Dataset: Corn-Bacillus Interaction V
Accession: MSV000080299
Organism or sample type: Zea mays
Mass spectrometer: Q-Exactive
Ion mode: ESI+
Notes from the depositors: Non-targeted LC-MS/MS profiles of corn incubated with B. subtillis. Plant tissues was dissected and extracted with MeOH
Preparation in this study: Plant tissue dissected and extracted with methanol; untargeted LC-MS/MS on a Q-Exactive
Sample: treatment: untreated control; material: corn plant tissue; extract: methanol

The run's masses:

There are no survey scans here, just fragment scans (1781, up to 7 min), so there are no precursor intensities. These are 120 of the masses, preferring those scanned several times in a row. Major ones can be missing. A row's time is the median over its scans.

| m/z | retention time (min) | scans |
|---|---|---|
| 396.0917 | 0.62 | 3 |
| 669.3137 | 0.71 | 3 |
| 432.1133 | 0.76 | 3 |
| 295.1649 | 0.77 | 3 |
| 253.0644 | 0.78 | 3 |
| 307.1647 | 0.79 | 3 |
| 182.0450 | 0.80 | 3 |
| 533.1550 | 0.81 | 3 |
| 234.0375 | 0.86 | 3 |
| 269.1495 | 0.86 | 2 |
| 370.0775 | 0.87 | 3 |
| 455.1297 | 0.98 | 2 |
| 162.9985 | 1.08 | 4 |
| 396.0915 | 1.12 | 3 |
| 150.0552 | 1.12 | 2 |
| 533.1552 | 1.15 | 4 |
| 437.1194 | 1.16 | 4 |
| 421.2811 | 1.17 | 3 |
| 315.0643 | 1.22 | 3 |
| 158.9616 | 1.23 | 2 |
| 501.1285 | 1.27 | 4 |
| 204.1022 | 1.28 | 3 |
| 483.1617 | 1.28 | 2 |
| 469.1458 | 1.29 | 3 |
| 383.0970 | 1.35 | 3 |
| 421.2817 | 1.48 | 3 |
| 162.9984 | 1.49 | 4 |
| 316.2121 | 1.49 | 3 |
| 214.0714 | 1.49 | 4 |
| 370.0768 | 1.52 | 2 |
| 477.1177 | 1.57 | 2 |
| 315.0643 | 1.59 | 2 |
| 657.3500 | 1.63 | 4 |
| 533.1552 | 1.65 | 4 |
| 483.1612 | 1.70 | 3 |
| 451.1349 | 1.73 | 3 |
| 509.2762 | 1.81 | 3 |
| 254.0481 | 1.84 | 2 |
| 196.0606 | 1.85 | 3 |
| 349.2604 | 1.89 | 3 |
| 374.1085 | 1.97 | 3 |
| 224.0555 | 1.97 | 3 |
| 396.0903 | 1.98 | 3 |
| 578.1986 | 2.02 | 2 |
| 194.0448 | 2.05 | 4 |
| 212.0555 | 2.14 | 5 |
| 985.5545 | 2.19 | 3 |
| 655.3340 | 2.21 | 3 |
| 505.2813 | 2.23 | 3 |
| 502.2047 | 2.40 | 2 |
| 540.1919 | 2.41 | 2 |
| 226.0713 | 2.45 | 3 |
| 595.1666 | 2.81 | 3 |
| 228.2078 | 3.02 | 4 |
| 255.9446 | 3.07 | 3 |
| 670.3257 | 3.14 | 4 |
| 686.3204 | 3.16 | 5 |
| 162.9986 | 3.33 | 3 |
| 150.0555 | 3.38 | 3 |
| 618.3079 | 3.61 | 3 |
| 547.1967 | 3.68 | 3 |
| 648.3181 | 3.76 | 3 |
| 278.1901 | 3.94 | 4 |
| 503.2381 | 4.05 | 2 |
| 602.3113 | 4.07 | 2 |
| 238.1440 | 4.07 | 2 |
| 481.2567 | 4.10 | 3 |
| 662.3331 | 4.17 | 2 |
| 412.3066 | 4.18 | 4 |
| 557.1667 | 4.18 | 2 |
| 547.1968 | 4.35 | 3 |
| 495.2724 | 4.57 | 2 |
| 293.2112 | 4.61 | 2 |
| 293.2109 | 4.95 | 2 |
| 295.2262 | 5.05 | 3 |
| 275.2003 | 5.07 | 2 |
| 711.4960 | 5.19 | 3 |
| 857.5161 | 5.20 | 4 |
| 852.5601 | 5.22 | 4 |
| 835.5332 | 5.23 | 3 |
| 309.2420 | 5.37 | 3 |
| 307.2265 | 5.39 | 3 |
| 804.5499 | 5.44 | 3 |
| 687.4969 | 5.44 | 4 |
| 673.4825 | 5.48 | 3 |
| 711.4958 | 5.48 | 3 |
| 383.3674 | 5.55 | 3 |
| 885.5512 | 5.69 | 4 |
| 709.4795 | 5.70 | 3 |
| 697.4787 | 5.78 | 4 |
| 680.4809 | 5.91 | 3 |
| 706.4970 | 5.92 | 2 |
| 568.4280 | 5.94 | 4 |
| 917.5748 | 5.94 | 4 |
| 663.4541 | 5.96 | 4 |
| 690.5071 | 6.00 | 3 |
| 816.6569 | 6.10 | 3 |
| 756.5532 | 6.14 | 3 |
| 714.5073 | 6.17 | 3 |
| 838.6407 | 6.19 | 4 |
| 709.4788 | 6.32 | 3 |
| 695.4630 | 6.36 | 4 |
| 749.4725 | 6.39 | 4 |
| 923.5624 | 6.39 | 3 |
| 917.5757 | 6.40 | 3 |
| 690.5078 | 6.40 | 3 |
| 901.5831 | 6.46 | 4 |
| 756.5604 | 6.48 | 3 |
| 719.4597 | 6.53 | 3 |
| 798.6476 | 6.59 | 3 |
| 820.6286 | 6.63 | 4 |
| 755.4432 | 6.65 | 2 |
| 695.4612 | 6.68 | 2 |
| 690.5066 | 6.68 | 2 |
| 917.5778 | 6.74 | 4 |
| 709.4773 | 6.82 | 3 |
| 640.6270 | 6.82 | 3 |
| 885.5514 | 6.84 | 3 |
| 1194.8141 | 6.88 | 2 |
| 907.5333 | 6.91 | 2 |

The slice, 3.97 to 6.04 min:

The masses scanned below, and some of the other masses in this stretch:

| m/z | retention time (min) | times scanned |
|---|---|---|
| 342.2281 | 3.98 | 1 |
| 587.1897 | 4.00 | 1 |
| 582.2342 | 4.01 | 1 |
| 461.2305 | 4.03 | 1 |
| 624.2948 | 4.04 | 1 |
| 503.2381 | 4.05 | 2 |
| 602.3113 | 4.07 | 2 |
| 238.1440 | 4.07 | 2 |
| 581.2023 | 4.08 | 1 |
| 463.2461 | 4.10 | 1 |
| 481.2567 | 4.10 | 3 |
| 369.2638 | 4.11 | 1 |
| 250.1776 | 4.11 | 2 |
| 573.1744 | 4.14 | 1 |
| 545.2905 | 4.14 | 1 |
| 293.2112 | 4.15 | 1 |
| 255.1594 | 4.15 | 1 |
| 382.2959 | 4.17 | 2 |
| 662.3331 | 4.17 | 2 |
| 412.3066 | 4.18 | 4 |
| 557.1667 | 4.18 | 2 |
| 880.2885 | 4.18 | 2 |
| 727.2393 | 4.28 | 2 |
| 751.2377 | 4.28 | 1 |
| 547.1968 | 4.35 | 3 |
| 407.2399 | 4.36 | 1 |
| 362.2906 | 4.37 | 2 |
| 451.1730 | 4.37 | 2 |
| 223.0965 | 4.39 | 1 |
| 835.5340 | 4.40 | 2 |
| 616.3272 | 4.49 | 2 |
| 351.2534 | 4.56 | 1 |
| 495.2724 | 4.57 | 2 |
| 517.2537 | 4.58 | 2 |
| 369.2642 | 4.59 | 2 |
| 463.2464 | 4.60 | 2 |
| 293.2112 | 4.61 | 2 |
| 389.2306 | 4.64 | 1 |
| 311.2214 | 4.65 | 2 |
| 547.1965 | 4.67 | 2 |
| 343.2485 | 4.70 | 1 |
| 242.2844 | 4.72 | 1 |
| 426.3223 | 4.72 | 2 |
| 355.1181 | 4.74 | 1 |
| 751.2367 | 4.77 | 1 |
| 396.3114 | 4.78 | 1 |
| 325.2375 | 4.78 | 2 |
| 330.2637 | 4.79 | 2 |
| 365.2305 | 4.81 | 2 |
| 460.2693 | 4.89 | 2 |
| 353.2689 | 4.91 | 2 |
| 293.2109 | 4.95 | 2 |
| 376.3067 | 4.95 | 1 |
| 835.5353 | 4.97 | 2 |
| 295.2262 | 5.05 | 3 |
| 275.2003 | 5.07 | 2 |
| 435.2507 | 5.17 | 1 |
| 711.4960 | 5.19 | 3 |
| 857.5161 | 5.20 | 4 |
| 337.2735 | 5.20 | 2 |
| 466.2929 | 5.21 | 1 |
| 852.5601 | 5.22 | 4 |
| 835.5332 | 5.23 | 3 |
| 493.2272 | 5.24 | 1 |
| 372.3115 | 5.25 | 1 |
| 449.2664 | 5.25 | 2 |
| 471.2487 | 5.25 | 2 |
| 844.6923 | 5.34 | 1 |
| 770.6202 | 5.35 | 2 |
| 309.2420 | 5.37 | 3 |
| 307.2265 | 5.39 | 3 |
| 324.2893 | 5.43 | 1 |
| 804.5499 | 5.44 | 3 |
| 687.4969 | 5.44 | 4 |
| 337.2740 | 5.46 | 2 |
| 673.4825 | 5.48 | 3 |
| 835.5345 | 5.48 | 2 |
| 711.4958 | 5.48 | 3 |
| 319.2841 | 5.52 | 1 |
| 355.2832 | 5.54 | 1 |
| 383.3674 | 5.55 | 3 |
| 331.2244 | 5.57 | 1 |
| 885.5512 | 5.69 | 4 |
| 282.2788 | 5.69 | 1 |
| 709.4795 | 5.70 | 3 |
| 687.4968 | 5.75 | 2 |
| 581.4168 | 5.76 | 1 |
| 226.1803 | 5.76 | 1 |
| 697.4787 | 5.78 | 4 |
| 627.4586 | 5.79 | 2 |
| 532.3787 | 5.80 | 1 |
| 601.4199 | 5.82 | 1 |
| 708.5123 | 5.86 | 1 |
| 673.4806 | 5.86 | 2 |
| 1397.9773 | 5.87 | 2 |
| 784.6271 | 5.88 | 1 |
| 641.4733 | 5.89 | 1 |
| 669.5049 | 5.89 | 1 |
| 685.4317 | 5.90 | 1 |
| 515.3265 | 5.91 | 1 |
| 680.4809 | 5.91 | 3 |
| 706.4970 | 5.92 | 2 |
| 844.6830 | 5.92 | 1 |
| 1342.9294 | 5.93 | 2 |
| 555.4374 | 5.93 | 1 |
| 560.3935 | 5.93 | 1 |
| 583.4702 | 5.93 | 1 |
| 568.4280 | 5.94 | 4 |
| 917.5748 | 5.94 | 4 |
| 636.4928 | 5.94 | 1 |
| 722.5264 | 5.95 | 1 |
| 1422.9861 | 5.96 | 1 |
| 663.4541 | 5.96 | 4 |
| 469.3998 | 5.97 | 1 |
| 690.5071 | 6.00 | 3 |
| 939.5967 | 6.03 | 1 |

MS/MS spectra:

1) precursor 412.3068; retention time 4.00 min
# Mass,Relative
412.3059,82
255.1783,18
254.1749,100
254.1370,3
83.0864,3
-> Tentative formulas, best first: C23H42NO5+, score 0.58. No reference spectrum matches.

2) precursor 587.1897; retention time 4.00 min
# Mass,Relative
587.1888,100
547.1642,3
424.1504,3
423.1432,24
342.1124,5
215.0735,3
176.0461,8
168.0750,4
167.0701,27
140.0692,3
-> Likely formula C31H32O10 ([M+Na]+, ion C31H32NaO10+). Another ion of the same compound would help confirm this.

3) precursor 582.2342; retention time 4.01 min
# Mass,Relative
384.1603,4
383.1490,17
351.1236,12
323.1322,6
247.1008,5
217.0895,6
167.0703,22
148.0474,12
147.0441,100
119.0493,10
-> Comes out with scan 2, and together they fit one molecule, C31H32O10, as [M+Na]+ there and [M+NH4]+ here. The ion is then C31H36NO10+.

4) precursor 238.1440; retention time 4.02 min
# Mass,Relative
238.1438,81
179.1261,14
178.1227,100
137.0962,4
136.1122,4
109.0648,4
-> Losses from the precursor: C2H4O2 to 178.1227. Assigned product ions: 178.1227 C11H16NO+, 136.1122 C9H14N+. Likely formula C13H19NO3 ([M+H]+, ion C13H20NO3+).

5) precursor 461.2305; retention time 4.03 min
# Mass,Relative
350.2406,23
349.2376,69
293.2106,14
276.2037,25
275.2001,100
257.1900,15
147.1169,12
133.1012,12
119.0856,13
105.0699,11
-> Fragments with one fitting formula: 147.1169 C11H15+, 133.1012 C10H13+, 119.0856 C9H11+, 105.0699 C8H9+. No confident formula. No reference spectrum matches.

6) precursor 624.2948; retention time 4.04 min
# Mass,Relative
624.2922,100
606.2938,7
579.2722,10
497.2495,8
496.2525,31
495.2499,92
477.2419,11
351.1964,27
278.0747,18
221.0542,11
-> Losses from the precursor: CH3NO to 579.2722, C5H7NO3 to 495.2499. Assigned product ions: 579.2722 C27H44N2NaO8S+, 221.0542 C8H10N2NaO4+. Tentative composition C28H47N3NaO9S+. Class: Carboxylic acids and derivatives.

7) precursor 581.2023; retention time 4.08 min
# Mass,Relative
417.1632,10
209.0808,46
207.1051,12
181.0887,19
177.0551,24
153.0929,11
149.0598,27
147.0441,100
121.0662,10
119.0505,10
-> Assigned ions: 209.0808 C11H13O4+, 149.0598 C9H9O2+, 147.0441 C9H7O2+. Tentative composition C31H33O11+.

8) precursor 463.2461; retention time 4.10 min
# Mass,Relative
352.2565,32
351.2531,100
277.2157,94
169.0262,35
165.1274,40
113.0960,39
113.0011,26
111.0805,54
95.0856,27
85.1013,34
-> Fragments with one fitting formula: 95.0856 C7H11+, 85.1013 C6H13+. No confident formula. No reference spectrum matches.

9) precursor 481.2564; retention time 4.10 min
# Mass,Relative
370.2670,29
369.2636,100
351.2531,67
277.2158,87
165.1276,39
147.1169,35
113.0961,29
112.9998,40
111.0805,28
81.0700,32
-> Fragments with one fitting formula: 147.1169 C11H15+, 81.0700 C6H9+. No confident formula. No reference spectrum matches.

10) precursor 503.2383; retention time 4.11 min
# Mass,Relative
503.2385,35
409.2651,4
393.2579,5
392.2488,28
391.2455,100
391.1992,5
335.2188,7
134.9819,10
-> Fragments: 391.2455 C21H36NaO5+, 335.2188 C18H32NaO4+, 134.9819 CH5NaO4P+. Tentative composition C22H41NaO9P+.

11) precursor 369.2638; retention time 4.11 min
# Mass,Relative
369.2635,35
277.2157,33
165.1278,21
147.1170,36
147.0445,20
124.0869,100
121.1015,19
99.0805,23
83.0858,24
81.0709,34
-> Fragments: 277.2157 C18H29O2+, 165.1278 C11H17O+, 147.1170 C11H15+, 99.0805 C6H11O+, 83.0858 C6H11+, 81.0709 C6H9+. Tentative composition C21H37O5+.

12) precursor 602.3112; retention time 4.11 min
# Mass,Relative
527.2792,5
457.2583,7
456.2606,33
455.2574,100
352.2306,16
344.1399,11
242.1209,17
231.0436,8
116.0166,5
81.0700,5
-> Tentative composition C28H48N3O9S+. Class: Carboxylic acids and derivatives. Another ion of the same compound would help confirm this.

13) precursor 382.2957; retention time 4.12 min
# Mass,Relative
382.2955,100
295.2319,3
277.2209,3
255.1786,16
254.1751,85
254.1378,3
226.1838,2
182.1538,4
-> Tentative composition C22H40NO4+. A better scan would help confirm this.

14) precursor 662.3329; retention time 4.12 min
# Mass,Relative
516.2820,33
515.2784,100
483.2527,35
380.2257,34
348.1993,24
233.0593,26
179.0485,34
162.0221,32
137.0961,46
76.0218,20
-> Peaks explained: 348.1993 C20H30NO2S+, 162.0221 C5H8NO3S+, 137.0961 C9H13O+. Tentative composition C30H52N3O11S+.

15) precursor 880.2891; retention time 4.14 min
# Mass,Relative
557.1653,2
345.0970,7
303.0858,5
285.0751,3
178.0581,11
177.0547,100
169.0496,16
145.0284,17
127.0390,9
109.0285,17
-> Fragments: 345.0970 C18H17O7+, 177.0547 C10H9O3+, 169.0496 C8H9O4+, 145.0284 C9H5O2+, 127.0390 C6H7O3+, 109.0285 C6H5O2+. Tentatively COc1cc(C=CC(=O)OCC2OC(COC(C)=O)(OC3OC(COC(C)=O)C(O)C(OC(C)=O)C3OC(C)=O)C(OC(=O)C=Cc3ccc(O)c(OC)c3)C2O)ccc1O or a related isomer (C40H46O21, [M+NH4]+). Class: Carboxylic acids and derivatives.

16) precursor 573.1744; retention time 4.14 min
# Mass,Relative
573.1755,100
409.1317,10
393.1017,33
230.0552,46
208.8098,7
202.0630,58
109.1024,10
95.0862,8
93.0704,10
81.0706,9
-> Tentative composition C30H30NaO10+.

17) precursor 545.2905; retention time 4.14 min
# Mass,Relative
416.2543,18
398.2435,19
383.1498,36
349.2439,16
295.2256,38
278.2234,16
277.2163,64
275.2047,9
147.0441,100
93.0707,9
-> Fragments with one fitting formula: 93.0707 C7H9+. No confident formula. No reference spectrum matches.

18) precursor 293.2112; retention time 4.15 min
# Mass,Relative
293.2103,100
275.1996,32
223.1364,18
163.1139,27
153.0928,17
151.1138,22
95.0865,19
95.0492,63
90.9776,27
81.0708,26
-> Losses from the precursor: H2O to 275.1996. Composition C18H29O3+; not identified further. A better scan would help confirm this.

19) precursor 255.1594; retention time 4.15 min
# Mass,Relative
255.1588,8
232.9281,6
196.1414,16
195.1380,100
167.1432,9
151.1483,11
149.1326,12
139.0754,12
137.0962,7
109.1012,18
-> Losses from the precursor: C2H4O2 to 195.1380, C6H10O4 to 109.1012. Assigned product ions: 195.1380 C12H19O2+, 149.1326 C11H17+, 109.1012 C8H13+. Likely formula C14H22O4 ([M+H]+, ion C14H23O4+).

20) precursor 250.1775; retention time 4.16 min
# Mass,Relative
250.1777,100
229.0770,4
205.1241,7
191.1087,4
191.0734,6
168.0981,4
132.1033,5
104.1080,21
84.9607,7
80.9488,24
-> Composition C13H25NNaO2+; not identified further. Another ion of the same compound would help confirm this.

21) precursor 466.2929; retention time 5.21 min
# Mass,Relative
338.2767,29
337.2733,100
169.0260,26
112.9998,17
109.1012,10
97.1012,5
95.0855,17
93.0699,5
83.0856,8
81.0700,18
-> Peaks explained: 337.2733 C21H37O3+, 169.0260 C4H10O5P+, 95.0855 C7H11+, 81.0700 C6H9+. Tentatively CCCCCC=CCC=CCCCCCCCC(=O)OCC(O)COP(=O)(O)OC or a related isomer (C22H41O7P, [M+NH4]+). Class: Glycerophospholipids.

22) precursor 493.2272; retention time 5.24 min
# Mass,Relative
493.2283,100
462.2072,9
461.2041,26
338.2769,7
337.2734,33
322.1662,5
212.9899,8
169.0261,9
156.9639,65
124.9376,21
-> Comes out with scan 21, and the two masses fit one molecule, C22H41O7P, as [M+NH4]+ there and [M+2Na-H]+ here. Going by this scan only: No confident formula. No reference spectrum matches.

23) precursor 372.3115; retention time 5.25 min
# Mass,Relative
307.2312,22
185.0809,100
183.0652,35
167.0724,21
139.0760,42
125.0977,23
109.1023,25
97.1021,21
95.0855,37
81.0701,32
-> Fragment formulas: 185.0809 C9H13O4+, 139.0760 C8H11O2+, 97.1021 C7H13+, 95.0855 C7H11+, 81.0701 C6H9+. Composition C21H42NO4+; not identified further.

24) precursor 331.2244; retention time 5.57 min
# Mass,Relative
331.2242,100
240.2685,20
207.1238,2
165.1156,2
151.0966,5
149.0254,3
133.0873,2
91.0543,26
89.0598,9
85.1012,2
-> Composition C19H32NaO3+; not identified further. Class: Fatty Acyls. Another ion of the same compound would help confirm this.

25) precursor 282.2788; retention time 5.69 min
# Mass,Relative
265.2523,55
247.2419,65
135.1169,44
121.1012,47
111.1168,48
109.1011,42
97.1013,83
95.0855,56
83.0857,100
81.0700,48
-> Assigned product ions: 97.1013 C7H13+, 83.0857 C6H11+. FA 18:1 amide, C18H35NO, [M+H]+ (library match). Class: fatty acid amide.

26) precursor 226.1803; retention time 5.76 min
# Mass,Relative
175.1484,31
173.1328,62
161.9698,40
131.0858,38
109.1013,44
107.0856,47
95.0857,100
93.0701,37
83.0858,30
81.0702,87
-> Fragment formulas: 173.1328 C13H17+, 95.0857 C7H11+, 81.0702 C6H9+. Composition C13H24NO2+; not identified further.

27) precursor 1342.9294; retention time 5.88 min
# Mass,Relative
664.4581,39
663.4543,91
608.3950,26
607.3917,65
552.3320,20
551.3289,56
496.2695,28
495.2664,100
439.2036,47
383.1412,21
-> Tentative composition C84H130NO8P2+. Another ion of the same compound would help confirm this. Some main peaks are unassigned, so the spectrum may be mixed.

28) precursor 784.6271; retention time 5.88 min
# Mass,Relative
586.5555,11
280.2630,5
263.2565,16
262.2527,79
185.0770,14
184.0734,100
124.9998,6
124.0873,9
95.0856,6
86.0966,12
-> Fragments with one fitting formula: 95.0856 C7H11+, 86.0966 C5H12N+. No confident formula. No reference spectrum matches.

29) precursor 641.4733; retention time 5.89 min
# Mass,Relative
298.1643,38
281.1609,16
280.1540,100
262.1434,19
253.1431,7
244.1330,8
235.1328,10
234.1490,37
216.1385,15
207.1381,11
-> Peaks explained: 298.1643 C15H24NO5+, 280.1540 C15H22NO4+. Tentative composition C35H65N2O8+.

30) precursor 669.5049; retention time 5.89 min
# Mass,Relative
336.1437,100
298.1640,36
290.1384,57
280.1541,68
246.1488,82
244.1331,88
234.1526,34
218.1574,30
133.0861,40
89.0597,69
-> Tentative composition C37H69N2O8+. Another ion of the same compound would help confirm this.

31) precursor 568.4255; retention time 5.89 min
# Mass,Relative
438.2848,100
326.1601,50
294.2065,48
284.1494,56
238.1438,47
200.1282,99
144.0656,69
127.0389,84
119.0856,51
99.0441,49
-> Fragments with one fitting formula: 144.0656 C6H10NO3+, 119.0856 C9H11+. No confident formula. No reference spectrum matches.

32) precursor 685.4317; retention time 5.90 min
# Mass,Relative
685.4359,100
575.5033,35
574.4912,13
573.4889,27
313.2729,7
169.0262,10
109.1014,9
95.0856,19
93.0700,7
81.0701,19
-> Tentative composition C42H63NaO4P+. Class: Organic phosphoric acids and derivatives. Another ion of the same compound would help confirm this.

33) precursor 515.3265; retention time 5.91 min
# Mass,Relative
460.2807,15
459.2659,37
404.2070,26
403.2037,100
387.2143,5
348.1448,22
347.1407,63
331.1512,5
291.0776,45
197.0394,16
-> Losses from the precursor: C4H8 to 459.2659. Fragment formulas: 459.2659 C27H40O4P+, 403.2037 C23H32O4P+, 347.1407 C19H24O4P+, 291.0776 C15H16O4P+. Likely formula C31H47O4P ([M+H]+, ion C31H48O4P+).
Possible structures for C31H47O4P [M+H]+ (probability):
CC(=O)CP(=O)(Oc1ccc(C(C)(C)C)cc1C(C)(C)C)Oc1ccc(C(C)(C)C)cc1C(C)(C)C (in silico) (6%)
CC(C)(C)c1cc2c(c(C(C)(C)C)c1)OP(=O)(O)Oc1c(cc(C(C)(C)C)cc1C(C)(C)C)CCC2 (6%)
none of these (88%)

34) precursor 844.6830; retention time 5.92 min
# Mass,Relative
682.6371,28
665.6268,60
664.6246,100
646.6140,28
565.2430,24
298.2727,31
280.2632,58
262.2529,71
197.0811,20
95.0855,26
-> Fragments: 665.6268 C46H81O2+, 664.6246 C42H82NO4+, 262.2529 C18H32N+. Tentatively the lipid HexCer 42:1;O4 (C48H93NO10, [M+H]+).

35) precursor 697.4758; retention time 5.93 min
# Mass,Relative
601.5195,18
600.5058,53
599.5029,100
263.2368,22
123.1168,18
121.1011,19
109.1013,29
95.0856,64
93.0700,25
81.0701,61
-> Fragments: 599.5029 C39H67O4+, 95.0856 C7H11+, 81.0701 C6H9+. Tentatively the lipid PA 36:4 (C39H69O8P, [M+H]+).

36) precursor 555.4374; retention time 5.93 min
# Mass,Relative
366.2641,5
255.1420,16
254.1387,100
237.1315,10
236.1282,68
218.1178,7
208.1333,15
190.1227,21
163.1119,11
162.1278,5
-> Peaks explained: 254.1387 C13H20NO4+, 236.1282 C13H18NO3+. Tentative composition C31H59N2O6+.

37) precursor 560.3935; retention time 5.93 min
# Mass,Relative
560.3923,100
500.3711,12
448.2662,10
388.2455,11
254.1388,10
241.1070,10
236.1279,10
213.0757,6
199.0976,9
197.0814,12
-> Losses from the precursor: C2H4O2 to 500.3711. Likely formula C31H55NO6 ([M+Na]+, ion C31H55NNaO6+). A better scan would help confirm this.

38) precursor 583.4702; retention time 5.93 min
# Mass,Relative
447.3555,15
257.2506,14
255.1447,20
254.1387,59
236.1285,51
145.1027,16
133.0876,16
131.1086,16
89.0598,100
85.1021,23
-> Fragments with one fitting formula: 89.0598 C4H9O2+, 85.1021 C6H13+. No confident formula. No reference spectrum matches.

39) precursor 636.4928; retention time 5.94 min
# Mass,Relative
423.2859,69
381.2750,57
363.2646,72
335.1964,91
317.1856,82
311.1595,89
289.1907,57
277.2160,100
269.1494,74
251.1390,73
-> Tentative formulas, best first: C36H66N3O6+, score 0.09. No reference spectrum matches.

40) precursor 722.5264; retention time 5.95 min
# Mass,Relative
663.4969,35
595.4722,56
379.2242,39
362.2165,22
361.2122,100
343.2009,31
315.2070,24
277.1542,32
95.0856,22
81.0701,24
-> Fragments with one fitting formula: 95.0856 C7H11+, 81.0701 C6H9+. No confident formula. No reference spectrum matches.

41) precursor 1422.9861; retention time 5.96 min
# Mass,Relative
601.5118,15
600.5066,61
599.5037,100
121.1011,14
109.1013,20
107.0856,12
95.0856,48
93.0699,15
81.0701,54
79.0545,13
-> Fragments with one fitting formula: 121.1011 C9H13+, 109.1013 C8H13+, 95.0856 C7H11+, 93.0699 C7H9+, 81.0701 C6H9+. No confident formula. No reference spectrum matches.

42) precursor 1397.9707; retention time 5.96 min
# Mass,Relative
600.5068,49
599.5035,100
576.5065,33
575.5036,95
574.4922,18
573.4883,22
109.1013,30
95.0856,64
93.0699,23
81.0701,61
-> Fragments with one fitting formula: 109.1013 C8H13+, 95.0856 C7H11+, 93.0699 C7H9+, 81.0701 C6H9+. No confident formula. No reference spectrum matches.

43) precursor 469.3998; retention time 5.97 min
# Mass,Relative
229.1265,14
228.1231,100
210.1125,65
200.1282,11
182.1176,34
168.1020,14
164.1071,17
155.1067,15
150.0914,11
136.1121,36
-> Fragments with one fitting formula: 136.1121 C9H14N+. Tentative formulas, best first: C27H53N2O4+, score 0.40. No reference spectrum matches.

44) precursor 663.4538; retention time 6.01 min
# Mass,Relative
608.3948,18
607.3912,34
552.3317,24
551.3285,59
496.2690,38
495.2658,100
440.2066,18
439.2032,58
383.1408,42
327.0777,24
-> The precursor loses C4H8 (butene) to 607.3912. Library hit: Tris(2,4-di-tert-butylphenyl)phosphate; C42H63O4P; [M+H]+; CC(C)(C)c1ccc(OP(=O)(Oc2ccc(C(C)(C)C)cc2C(C)(C)C)Oc2ccc(C(C)(C)C)cc2C(C)(C)C)c(C(C)(C)C)c1. Compound class: Organic phosphoric acids and derivatives.

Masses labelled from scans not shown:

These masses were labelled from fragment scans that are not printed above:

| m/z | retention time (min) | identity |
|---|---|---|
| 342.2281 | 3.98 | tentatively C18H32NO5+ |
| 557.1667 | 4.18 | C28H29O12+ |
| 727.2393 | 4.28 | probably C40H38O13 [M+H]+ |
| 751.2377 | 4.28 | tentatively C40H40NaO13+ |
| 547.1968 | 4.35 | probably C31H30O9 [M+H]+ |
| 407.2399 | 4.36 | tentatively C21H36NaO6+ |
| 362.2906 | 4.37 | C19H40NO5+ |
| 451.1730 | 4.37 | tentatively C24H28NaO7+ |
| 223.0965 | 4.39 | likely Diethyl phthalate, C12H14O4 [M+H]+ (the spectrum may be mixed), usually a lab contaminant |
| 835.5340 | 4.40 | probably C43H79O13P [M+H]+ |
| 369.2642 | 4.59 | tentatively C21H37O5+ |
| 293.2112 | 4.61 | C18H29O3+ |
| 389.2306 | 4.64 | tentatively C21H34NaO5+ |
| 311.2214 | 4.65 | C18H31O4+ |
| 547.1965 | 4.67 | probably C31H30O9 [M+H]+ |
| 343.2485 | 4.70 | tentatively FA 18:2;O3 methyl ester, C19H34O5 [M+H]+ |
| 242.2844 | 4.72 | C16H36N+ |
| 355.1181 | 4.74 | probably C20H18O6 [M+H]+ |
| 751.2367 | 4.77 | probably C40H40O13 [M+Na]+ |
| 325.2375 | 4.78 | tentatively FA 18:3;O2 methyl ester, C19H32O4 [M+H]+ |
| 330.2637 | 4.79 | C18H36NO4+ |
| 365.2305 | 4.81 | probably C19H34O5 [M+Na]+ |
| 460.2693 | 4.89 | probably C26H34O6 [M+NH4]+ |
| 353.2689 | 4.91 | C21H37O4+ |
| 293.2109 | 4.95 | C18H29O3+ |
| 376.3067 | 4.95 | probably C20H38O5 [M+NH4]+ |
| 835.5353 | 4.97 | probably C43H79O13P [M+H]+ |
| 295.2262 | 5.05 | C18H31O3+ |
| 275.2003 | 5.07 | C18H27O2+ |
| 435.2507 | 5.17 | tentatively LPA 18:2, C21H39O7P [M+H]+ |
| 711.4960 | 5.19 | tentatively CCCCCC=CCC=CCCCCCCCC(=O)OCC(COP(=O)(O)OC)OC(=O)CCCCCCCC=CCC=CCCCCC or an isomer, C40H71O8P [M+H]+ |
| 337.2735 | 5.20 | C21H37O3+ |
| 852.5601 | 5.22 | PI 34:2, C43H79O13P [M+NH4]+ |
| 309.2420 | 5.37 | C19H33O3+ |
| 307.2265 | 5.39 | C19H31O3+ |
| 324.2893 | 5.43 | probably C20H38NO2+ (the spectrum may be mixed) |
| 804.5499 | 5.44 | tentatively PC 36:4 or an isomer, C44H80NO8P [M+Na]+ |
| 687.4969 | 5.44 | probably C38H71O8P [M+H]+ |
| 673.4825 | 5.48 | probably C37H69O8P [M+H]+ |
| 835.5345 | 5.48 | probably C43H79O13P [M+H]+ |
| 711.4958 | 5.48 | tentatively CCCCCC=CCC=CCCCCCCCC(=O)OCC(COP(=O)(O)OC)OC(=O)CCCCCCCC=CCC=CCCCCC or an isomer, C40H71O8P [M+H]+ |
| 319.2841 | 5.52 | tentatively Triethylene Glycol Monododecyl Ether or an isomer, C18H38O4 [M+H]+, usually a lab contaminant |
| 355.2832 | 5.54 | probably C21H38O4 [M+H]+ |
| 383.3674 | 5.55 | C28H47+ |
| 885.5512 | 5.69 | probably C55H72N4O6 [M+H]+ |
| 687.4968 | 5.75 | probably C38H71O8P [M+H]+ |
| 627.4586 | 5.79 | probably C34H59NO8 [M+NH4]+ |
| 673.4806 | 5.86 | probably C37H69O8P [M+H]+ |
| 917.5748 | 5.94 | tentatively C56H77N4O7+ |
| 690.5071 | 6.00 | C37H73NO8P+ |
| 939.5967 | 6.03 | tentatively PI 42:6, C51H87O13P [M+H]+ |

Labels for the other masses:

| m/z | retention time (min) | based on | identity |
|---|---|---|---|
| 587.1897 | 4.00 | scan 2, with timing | probably [M+Na]+ of the molecule that gives 582.2342 (C31H32O10) |
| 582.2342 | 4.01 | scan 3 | probably C31H32O10 [M+NH4]+ |
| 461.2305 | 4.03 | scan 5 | unlabelled |
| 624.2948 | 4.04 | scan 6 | tentatively C28H47N3NaO9S+ |
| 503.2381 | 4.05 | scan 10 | tentatively C22H41NaO9P+ |
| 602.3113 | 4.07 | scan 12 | tentatively C28H48N3O9S+ |
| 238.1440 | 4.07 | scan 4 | probably C13H19NO3 [M+H]+ |
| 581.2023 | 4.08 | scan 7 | tentatively C31H33O11+ |
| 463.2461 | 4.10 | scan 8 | unlabelled |
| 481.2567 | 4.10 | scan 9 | unlabelled |
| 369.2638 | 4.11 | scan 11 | tentatively C21H37O5+ |
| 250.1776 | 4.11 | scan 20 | probably C13H25NNaO2+ |
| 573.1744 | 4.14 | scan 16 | tentatively C30H30NaO10+ |
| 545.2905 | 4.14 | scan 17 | unlabelled |
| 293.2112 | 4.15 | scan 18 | probably C18H29O3+ |
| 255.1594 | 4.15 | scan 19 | probably C14H22O4 [M+H]+ |
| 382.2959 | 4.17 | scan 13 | tentatively C22H40NO4+ |
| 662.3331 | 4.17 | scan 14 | tentatively C30H52N3O11S+ |
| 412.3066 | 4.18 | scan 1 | unlabelled |
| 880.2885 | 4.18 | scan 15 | tentatively COc1cc(C=CC(=O)OCC2OC(COC(C)=O)(OC3OC(COC(C)=O)C(O)C(OC(C)=O)C3OC(C)=O)C(OC(=O)C=Cc3ccc(O)c(OC)c3)C2O)ccc1O or an isomer, C40H46O21 [M+NH4]+ |
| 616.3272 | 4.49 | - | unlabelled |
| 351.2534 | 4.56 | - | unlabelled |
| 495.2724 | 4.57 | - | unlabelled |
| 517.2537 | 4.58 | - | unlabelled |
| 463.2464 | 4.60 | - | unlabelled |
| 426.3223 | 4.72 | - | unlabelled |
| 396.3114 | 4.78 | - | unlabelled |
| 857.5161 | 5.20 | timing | probably [M+Na]+ of the molecule that gives 852.5601 (PI 34:2) |
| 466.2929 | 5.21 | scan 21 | tentatively CCCCCC=CCC=CCCCCCCCC(=O)OCC(O)COP(=O)(O)OC or an isomer, C22H41O7P [M+NH4]+ |
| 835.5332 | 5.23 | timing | probably [M+H]+ of the molecule that gives 852.5601 (PI 34:2) |
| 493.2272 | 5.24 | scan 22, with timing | probably [M+2Na-H]+ of the molecule that gives 466.2929 (tentatively CCCCCC=CCC=CCCCCCCCC(=O)OCC(O)COP(=O)(O)OC or an isomer) |
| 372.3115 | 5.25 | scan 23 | C21H42NO4+ |
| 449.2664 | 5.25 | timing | probably [M+H]+ of the molecule that gives 466.2929 (tentatively CCCCCC=CCC=CCCCCCCCC(=O)OCC(O)COP(=O)(O)OC or an isomer) |
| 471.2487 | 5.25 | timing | probably [M+Na]+ of the molecule that gives 466.2929 (tentatively CCCCCC=CCC=CCCCCCCCC(=O)OCC(O)COP(=O)(O)OC or an isomer) |
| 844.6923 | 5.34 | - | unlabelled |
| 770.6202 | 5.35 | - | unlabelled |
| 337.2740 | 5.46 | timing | probably [M+H-H2O]+ of the molecule that gives 355.2832 (C21H38O4) |
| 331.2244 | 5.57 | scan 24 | probably C19H32NaO3+ |
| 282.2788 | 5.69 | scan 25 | putatively FA 18:1 amide, C18H35NO [M+H]+, usually a lab contaminant |
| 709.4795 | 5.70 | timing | probably [M+Na]+ of the molecule that gives 687.4968 (C38H71O8P) |
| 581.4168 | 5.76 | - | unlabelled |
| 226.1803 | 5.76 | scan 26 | C13H24NO2+ |
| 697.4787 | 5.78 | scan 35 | tentatively PA 36:4, C39H69O8P [M+H]+ |
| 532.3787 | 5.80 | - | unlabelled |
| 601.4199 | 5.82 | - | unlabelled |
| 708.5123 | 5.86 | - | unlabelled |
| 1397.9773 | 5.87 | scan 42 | unlabelled |
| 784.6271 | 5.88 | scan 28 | unlabelled |
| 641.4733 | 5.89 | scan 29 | tentatively C35H65N2O8+ |
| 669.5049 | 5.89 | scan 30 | tentatively C37H69N2O8+ |
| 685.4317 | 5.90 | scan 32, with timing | probably [M+Na]+ of the molecule that gives 663.4541 (putatively Tris(2,4-di-tert-butylphenyl)phosphate), usually a lab contaminant |
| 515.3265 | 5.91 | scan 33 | probably C31H47O4P [M+H]+ |
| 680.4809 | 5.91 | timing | probably [M+NH4]+ of the molecule that gives 663.4541 (putatively Tris(2,4-di-tert-butylphenyl)phosphate), usually a lab contaminant |
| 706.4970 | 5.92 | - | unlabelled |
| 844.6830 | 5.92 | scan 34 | tentatively HexCer 42:1;O4, C48H93NO10 [M+H]+ |
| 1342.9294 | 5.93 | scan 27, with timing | probably [2M+NH4]+ of the molecule that gives 663.4541 (putatively Tris(2,4-di-tert-butylphenyl)phosphate), usually a lab contaminant |
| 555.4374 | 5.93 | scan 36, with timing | probably [M+NH4]+ of the molecule that gives 560.3935 (C31H55NO6) |
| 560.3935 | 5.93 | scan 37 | probably C31H55NO6 [M+Na]+ |
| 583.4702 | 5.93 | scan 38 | unlabelled |
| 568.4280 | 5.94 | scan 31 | unlabelled |
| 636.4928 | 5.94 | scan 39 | unlabelled |
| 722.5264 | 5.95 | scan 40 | unlabelled |
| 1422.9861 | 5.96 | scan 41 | unlabelled |
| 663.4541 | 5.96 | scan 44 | putatively Tris(2,4-di-tert-butylphenyl)phosphate, C42H63O4P [M+H]+, usually a lab contaminant |
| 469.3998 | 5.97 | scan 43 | unlabelled |

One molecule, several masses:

- At 4.01 min, 2 masses probably come from one molecule, C31H32O10: 582.2342 [M+NH4]+ and 587.1897 [M+Na]+.
- At 5.21 min, 4 masses probably come from one molecule, tentatively CCCCCC=CCC=CCCCCCCCC(=O)OCC(O)COP(=O)(O)OC or an isomer (C22H41O7P): 466.2929 [M+NH4]+, 449.2664 [M+H]+, 471.2487 [M+Na]+ and 493.2272 [M+2Na-H]+.
- At 5.22 min, 3 masses probably come from one molecule, PI 34:2 (C43H79O13P): 852.5601 [M+NH4]+, 835.5332 [M+H]+ and 857.5161 [M+Na]+.
- At 5.54 min, 2 masses probably come from one molecule, C21H38O4: 355.2832 [M+H]+ and 337.2740 [M+H-H2O]+.
- At 5.75 min, 2 masses probably come from one molecule, C38H71O8P: 687.4968 [M+H]+ and 709.4795 [M+Na]+.
- At 5.93 min, 2 masses probably come from one molecule, C31H55NO6: 560.3935 [M+Na]+ and 555.4374 [M+NH4]+.
- At 5.96 min, 4 masses probably come from one molecule, putatively Tris(2,4-di-tert-butylphenyl)phosphate (C42H63O4P), usually a lab contaminant: 663.4541 [M+H]+, 685.4317 [M+Na]+, 680.4809 [M+NH4]+ and 1342.9294 [2M+NH4]+.